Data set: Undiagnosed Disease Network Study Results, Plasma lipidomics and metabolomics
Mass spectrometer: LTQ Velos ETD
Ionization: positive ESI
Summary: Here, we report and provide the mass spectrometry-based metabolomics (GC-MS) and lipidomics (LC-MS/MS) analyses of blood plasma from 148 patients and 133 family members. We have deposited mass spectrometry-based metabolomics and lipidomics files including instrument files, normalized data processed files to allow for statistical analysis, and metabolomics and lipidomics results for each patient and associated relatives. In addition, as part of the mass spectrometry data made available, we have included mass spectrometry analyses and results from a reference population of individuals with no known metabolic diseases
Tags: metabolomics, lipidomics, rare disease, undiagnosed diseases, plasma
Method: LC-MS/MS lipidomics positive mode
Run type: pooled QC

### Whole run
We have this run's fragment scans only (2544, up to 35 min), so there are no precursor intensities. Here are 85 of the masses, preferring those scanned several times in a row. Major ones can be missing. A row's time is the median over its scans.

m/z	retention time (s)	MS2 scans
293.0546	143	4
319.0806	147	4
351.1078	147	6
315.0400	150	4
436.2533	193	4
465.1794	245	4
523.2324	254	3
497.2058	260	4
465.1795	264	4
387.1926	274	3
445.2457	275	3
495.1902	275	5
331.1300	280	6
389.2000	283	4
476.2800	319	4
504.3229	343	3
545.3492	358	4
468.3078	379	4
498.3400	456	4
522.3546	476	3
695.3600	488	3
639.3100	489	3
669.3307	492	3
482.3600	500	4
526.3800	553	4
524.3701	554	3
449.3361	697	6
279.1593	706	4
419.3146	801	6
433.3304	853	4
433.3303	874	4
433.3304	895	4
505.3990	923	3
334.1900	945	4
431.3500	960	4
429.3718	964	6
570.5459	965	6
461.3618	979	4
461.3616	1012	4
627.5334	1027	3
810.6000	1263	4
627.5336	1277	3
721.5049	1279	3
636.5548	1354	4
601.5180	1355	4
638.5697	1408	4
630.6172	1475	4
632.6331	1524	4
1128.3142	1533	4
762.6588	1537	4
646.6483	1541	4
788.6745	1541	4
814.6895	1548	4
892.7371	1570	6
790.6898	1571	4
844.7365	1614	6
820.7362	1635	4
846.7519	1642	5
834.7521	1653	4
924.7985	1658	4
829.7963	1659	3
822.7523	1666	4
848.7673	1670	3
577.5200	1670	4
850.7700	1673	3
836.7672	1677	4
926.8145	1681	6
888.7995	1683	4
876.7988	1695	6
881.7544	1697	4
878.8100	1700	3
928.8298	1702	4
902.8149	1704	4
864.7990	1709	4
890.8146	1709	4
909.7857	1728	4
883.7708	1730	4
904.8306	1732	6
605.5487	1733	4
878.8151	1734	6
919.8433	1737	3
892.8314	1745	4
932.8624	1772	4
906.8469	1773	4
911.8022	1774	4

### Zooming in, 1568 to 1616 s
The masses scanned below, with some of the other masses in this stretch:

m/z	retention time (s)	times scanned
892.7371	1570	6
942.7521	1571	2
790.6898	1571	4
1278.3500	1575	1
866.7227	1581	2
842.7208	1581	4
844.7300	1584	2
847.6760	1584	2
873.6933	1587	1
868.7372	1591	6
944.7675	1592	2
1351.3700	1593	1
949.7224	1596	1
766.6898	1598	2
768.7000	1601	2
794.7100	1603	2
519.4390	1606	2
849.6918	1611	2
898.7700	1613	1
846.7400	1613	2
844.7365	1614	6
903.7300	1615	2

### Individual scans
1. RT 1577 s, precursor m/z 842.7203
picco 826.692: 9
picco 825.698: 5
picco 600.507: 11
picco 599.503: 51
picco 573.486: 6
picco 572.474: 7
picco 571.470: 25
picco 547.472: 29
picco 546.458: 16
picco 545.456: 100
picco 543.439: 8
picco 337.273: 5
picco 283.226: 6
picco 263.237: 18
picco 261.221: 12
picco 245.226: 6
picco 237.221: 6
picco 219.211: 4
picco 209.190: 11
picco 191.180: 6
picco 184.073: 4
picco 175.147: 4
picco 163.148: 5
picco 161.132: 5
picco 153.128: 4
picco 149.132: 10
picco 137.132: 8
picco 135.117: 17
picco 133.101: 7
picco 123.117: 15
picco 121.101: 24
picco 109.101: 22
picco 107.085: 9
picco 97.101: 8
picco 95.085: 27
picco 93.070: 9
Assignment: Lipid: TG 50:5 (C53H92O6, [M+NH4]+). Only the total of carbons and double bonds is known.
Annotated peaks:
- 93.070 C7H9+
- 95.085 C7H11+
- 97.101 C7H13+
- 107.085 C8H11+
- 109.101 C8H13+
- 121.101 C9H13+
- 123.117 C9H15+
- 133.101 C10H13+
- 135.117 C10H15+
- 137.132 C10H17+
- 149.132 C11H17+
- 161.132 C12H17+
- 163.148 C12H19+
- 175.147 C13H19+
- 191.180 C14H23+
- 209.190 C14H25O+
- 237.221 C16H29O+
- 245.226 C18H29+
- 261.221 C18H29O+
- 263.237 C18H31O+
- 283.226 C17H31O3+
- 337.273 C21H37O3+
- 543.439 C35H59O4+
- 545.456 C35H61O4+
- 547.472 C35H63O4+
- 571.470 C37H63O4+
- 573.486 C37H65O4+
- 599.503 C39H67O4+
- 825.698 C53H93O6+
- 826.692 C52H92NO6+

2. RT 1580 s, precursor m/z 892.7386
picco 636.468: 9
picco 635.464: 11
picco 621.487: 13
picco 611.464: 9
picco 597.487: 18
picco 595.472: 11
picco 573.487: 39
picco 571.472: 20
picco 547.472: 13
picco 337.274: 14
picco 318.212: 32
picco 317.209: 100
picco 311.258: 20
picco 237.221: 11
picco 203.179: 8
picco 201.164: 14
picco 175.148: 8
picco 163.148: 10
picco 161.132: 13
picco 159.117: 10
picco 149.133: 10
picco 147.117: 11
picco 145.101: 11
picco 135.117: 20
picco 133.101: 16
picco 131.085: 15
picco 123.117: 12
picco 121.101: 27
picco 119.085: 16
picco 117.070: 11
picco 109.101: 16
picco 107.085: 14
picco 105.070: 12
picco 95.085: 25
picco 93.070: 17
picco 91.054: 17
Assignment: Composition C57H98NO6+; not identified further. (p = 0.91).
Annotated peaks:
- 91.054 C7H7+
- 93.070 C7H9+
- 95.085 C7H11+
- 105.070 C8H9+
- 107.085 C8H11+
- 109.101 C8H13+
- 117.070 C9H9+
- 119.085 C9H11+
- 121.101 C9H13+
- 123.117 C9H15+
- 131.085 C10H11+
- 133.101 C10H13+
- 135.117 C10H15+
- 145.101 C11H13+
- 147.117 C11H15+
- 149.133 C11H17+
- 159.117 C12H15+
- 161.132 C12H17+
- 163.148 C12H19+
- 175.148 C13H19+
- 201.164 C15H21+
- 203.179 C15H23+
- 237.221 C16H29O+
- 311.258 C19H35O3+
- 337.274 C21H37O3+
- 547.472 C35H63O4+
- 571.472 C37H63O4+
- 573.487 C37H65O4+
- 595.472 C39H63O4+
- 597.487 C39H65O4+
- 611.464 C39H63O5+
- 621.487 C41H65O4+
- 635.464 C41H63O5+

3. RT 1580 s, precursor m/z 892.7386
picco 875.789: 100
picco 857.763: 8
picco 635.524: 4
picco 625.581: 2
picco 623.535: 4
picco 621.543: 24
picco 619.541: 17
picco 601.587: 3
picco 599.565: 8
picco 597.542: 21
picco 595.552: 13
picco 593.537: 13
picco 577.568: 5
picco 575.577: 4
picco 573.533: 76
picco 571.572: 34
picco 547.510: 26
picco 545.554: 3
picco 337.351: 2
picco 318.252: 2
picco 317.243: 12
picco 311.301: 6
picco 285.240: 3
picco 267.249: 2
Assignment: Best ion formula, uncertain: C57H98NO6+. (p = 0.76). Class: Glycerolipids.
Annotated peaks:
- 575.577 C39H75O2+
- 577.568 C42H73+
- 597.542 C37H73O5+
- 619.541 C43H71O2+
- 621.543 C39H73O5+

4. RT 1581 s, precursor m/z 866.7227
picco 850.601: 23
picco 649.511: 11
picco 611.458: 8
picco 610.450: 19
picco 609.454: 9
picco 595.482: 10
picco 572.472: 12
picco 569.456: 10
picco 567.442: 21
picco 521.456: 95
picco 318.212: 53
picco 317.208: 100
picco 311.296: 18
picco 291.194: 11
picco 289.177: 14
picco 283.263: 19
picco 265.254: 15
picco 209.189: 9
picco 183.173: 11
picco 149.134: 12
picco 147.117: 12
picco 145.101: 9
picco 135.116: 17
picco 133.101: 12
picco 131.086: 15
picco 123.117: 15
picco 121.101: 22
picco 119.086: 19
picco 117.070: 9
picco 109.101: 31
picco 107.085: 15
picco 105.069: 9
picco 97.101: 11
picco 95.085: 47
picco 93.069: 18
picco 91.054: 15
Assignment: Composition C55H96NO6+; not identified further. (p = 0.96). Class: Glycerolipids.
Annotated peaks:
- 91.054 C7H7+
- 93.069 C7H9+
- 95.085 C7H11+
- 97.101 C7H13+
- 105.069 C8H9+
- 107.085 C8H11+
- 109.101 C8H13+
- 117.070 C9H9+
- 119.086 C9H11+
- 121.101 C9H13+
- 123.117 C9H15+
- 131.086 C10H11+
- 133.101 C10H13+
- 135.116 C10H15+
- 145.101 C11H13+
- 147.117 C11H15+
- 183.173 C12H23O+
- 209.189 C14H25O+
- 283.263 C18H35O2+
- 291.194 C18H27O3+
- 521.456 C33H61O4+
- 567.442 C37H59O4+
- 569.456 C37H61O4+

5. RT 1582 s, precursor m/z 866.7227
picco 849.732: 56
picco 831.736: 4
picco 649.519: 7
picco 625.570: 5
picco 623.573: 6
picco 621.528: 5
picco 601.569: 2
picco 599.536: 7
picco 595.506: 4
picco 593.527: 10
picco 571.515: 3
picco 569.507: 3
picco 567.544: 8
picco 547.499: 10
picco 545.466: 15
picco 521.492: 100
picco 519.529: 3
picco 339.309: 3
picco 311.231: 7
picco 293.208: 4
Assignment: Best ion formula, uncertain: C55H96NO6+.
Annotated peaks:
- 521.492 C34H65O3+
- 593.527 C41H69O2+
- 595.506 C40H67O3+
- 623.573 C43H75O2+
- 649.519 C43H69O4+

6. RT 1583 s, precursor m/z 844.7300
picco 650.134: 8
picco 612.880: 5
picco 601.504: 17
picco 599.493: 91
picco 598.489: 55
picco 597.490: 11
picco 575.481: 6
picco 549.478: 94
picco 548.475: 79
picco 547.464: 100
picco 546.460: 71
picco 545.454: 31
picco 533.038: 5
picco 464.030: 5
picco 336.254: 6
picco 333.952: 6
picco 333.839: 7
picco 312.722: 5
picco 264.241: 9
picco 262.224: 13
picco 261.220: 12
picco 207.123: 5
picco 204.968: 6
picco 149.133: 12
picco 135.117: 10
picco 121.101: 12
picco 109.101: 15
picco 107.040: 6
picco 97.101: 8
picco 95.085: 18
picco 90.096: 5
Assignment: Best ion formula, uncertain: C53H96NO6+. The selected precursor is its M+2 isotope peak.

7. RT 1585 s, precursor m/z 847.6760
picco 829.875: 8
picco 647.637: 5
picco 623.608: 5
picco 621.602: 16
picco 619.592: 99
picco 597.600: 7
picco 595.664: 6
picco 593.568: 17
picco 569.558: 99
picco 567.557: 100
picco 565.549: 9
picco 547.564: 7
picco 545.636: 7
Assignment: Appears at about the same time as scan 1, and the two masses fit one molecule, C53H92O6, as [M+NH4]+ there and [M+Na]+ here. That would make the ion C53H92NaO6+.

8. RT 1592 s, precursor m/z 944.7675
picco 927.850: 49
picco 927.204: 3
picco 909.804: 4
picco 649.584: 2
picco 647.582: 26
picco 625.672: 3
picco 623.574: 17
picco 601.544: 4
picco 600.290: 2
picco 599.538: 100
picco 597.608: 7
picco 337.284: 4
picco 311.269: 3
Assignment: Composition C61H102NO6+; not identified further. (p = 0.92).
Annotated peaks:
- 599.538 C40H71O3+
- 623.574 C43H75O2+
- 647.582 C41H77NO4+•

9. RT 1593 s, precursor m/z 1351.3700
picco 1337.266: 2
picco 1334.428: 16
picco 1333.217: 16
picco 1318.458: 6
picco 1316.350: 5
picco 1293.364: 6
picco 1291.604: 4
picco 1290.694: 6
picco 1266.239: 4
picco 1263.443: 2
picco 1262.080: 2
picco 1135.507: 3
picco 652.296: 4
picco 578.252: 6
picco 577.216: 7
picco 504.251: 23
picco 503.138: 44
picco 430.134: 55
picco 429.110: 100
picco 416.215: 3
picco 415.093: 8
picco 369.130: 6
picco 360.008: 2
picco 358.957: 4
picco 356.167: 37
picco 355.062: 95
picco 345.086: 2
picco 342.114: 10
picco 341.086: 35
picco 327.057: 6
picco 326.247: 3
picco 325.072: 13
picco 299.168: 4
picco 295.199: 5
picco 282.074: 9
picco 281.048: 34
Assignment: Likely siloxane background ion. A better scan would help confirm this. (p = 0.93)

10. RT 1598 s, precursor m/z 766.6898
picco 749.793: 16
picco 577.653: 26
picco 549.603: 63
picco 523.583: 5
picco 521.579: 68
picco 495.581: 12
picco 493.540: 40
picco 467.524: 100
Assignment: Best ion formula, uncertain: C47H92NO6+.

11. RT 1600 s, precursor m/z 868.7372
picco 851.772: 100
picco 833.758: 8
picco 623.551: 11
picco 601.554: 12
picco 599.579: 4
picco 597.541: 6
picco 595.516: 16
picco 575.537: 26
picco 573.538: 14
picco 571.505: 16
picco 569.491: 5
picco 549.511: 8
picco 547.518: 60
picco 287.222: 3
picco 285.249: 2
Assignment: Composition C55H98NO6+; not identified further. A better scan would help confirm this.

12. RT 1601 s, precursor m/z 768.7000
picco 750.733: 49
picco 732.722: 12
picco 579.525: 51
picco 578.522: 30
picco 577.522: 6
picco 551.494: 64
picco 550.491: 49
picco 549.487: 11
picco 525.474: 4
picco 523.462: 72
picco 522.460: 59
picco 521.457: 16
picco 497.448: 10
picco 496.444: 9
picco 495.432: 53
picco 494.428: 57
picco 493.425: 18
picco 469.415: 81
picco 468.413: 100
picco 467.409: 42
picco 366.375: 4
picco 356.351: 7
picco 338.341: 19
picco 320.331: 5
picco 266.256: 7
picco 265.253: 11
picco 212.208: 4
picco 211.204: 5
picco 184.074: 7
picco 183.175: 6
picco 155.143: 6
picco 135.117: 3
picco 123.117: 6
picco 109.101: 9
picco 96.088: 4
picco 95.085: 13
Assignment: Losses from the precursor: HCl to 732.722. Low-mass fragments fit 155.143 C10H19O+, 123.117 C9H15+, 109.101 C8H13+, 95.085 C7H11+.

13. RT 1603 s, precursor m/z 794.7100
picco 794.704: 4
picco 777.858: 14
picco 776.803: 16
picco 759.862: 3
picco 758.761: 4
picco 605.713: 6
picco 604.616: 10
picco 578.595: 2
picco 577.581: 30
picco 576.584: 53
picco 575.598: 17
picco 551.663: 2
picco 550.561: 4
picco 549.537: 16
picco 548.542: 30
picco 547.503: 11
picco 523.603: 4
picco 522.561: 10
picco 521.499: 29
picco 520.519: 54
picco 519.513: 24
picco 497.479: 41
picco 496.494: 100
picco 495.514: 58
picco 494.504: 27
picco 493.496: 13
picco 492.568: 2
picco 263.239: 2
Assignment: Best ion formula, uncertain: C49H94NO6+. The selected precursor is its M+2 isotope peak. (p = 0.63)

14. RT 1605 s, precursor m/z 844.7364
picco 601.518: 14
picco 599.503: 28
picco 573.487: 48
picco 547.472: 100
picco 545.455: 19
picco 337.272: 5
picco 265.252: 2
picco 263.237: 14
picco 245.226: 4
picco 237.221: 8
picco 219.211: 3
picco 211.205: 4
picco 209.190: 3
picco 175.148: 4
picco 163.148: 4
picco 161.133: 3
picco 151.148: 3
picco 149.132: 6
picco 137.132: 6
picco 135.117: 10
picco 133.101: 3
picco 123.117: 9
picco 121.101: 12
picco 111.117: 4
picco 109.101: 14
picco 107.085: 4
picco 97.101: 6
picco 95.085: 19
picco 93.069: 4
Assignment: Lipid: TG 50:4 (C53H94O6, [M+NH4]+).
Annotated peaks:
- 93.069 C7H9+
- 95.085 C7H11+
- 97.101 C7H13+
- 109.101 C8H13+
- 121.101 C9H13+
- 123.117 C9H15+
- 135.117 C10H15+
- 137.132 C10H17+
- 149.132 C11H17+
- 211.205 C14H27O+
- 237.221 C16H29O+
- 245.226 C18H29+
- 263.237 C18H31O+
- 337.272 C21H37O3+
- 545.455 C35H61O4+
- 547.472 C35H63O4+
- 573.487 C37H65O4+
- 599.503 C39H67O4+
- 601.518 C39H69O4+

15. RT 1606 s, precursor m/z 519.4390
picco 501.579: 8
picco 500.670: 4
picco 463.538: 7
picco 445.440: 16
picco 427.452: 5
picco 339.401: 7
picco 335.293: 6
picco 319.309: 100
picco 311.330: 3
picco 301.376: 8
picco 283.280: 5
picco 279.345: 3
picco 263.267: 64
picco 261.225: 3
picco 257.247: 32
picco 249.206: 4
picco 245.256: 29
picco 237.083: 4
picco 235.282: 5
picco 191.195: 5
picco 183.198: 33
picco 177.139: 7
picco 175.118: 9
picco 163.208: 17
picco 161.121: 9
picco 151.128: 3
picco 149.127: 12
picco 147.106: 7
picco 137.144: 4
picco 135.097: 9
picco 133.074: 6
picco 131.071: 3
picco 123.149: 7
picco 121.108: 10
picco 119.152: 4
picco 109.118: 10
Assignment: Composition C33H59O4+; not identified further. A better scan would help confirm this.

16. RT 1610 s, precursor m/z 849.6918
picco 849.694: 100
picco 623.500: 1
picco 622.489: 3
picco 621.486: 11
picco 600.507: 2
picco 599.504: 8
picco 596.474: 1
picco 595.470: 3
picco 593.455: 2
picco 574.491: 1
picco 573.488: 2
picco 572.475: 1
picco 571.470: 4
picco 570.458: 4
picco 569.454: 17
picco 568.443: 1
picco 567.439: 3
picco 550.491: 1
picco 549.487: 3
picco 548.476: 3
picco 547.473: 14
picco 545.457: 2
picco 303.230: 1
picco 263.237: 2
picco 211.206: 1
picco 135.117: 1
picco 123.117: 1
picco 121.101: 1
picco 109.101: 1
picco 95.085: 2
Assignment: Elutes with scan 14, and together they fit one molecule, C53H94O6, as [M+NH4]+ there and [M+Na]+ here. The ion is then C53H94NaO6+.
Annotated peaks:
- 95.085 C7H11+
- 109.101 C8H13+
- 121.101 C9H13+
- 123.117 C9H15+
- 135.117 C10H15+
- 211.206 C14H27O+
- 263.237 C18H31O+
- 303.230 C18H32NaO2+
- 545.457 C35H61O4+
- 547.473 C35H63O4+
- 549.487 C35H65O4+
- 573.488 C37H65O4+
- 593.455 C37H62NaO4+
- 599.504 C39H67O4+
- 621.486 C39H66NaO4+
- 849.694 C53H94NaO6+ precursor

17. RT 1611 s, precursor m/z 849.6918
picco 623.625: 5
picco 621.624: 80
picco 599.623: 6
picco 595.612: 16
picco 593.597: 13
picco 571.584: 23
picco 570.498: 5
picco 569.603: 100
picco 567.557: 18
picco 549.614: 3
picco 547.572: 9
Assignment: Appears at about the same time as scan 14, and the two masses fit one molecule, C53H94O6, as [M+NH4]+ there and [M+Na]+ here. The ion is then C53H94NaO6+.
Annotated peaks:
- 569.603 C41H77+

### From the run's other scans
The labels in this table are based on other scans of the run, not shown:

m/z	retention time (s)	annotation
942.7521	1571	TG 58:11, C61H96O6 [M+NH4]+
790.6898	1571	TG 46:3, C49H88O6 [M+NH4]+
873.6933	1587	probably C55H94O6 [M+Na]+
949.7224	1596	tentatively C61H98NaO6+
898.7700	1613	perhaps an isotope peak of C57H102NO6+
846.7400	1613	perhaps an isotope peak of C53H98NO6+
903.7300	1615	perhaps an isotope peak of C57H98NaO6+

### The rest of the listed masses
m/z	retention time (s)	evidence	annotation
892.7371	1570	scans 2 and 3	C57H98NO6+
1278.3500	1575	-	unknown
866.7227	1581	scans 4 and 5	C55H96NO6+
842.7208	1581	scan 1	TG 50:5, C53H92O6 [M+NH4]+
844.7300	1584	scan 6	perhaps an isotope peak of C53H96NO6+
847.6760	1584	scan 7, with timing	probably [M+Na]+ of the molecule that gives 842.7208 (TG 50:5)
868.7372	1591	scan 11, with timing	probably [M+NH4]+ of the molecule that gives 873.6933 (C55H94O6)
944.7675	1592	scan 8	C61H102NO6+
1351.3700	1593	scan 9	probably a siloxane background ion
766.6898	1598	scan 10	tentatively C47H92NO6+
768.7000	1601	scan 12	unknown
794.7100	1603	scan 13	perhaps an isotope peak of C49H94NO6+
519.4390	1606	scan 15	probably C33H59O4+
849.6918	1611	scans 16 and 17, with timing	probably [M+Na]+ of the molecule that gives 844.7365 (TG 50:4)
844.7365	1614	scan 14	TG 50:4, C53H94O6 [M+NH4]+

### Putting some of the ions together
- At 1581 s, 2 masses probably come from one molecule, TG 50:5 (C53H92O6): 842.7208 [M+NH4]+ and 847.6760 [M+Na]+.
- At 1587 s, 2 masses probably come from one molecule, C55H94O6: 873.6933 [M+Na]+ and 868.7372 [M+NH4]+.
- At 1614 s, 2 masses probably come from one molecule, TG 50:4 (C53H94O6): 844.7365 [M+NH4]+ and 849.6918 [M+Na]+.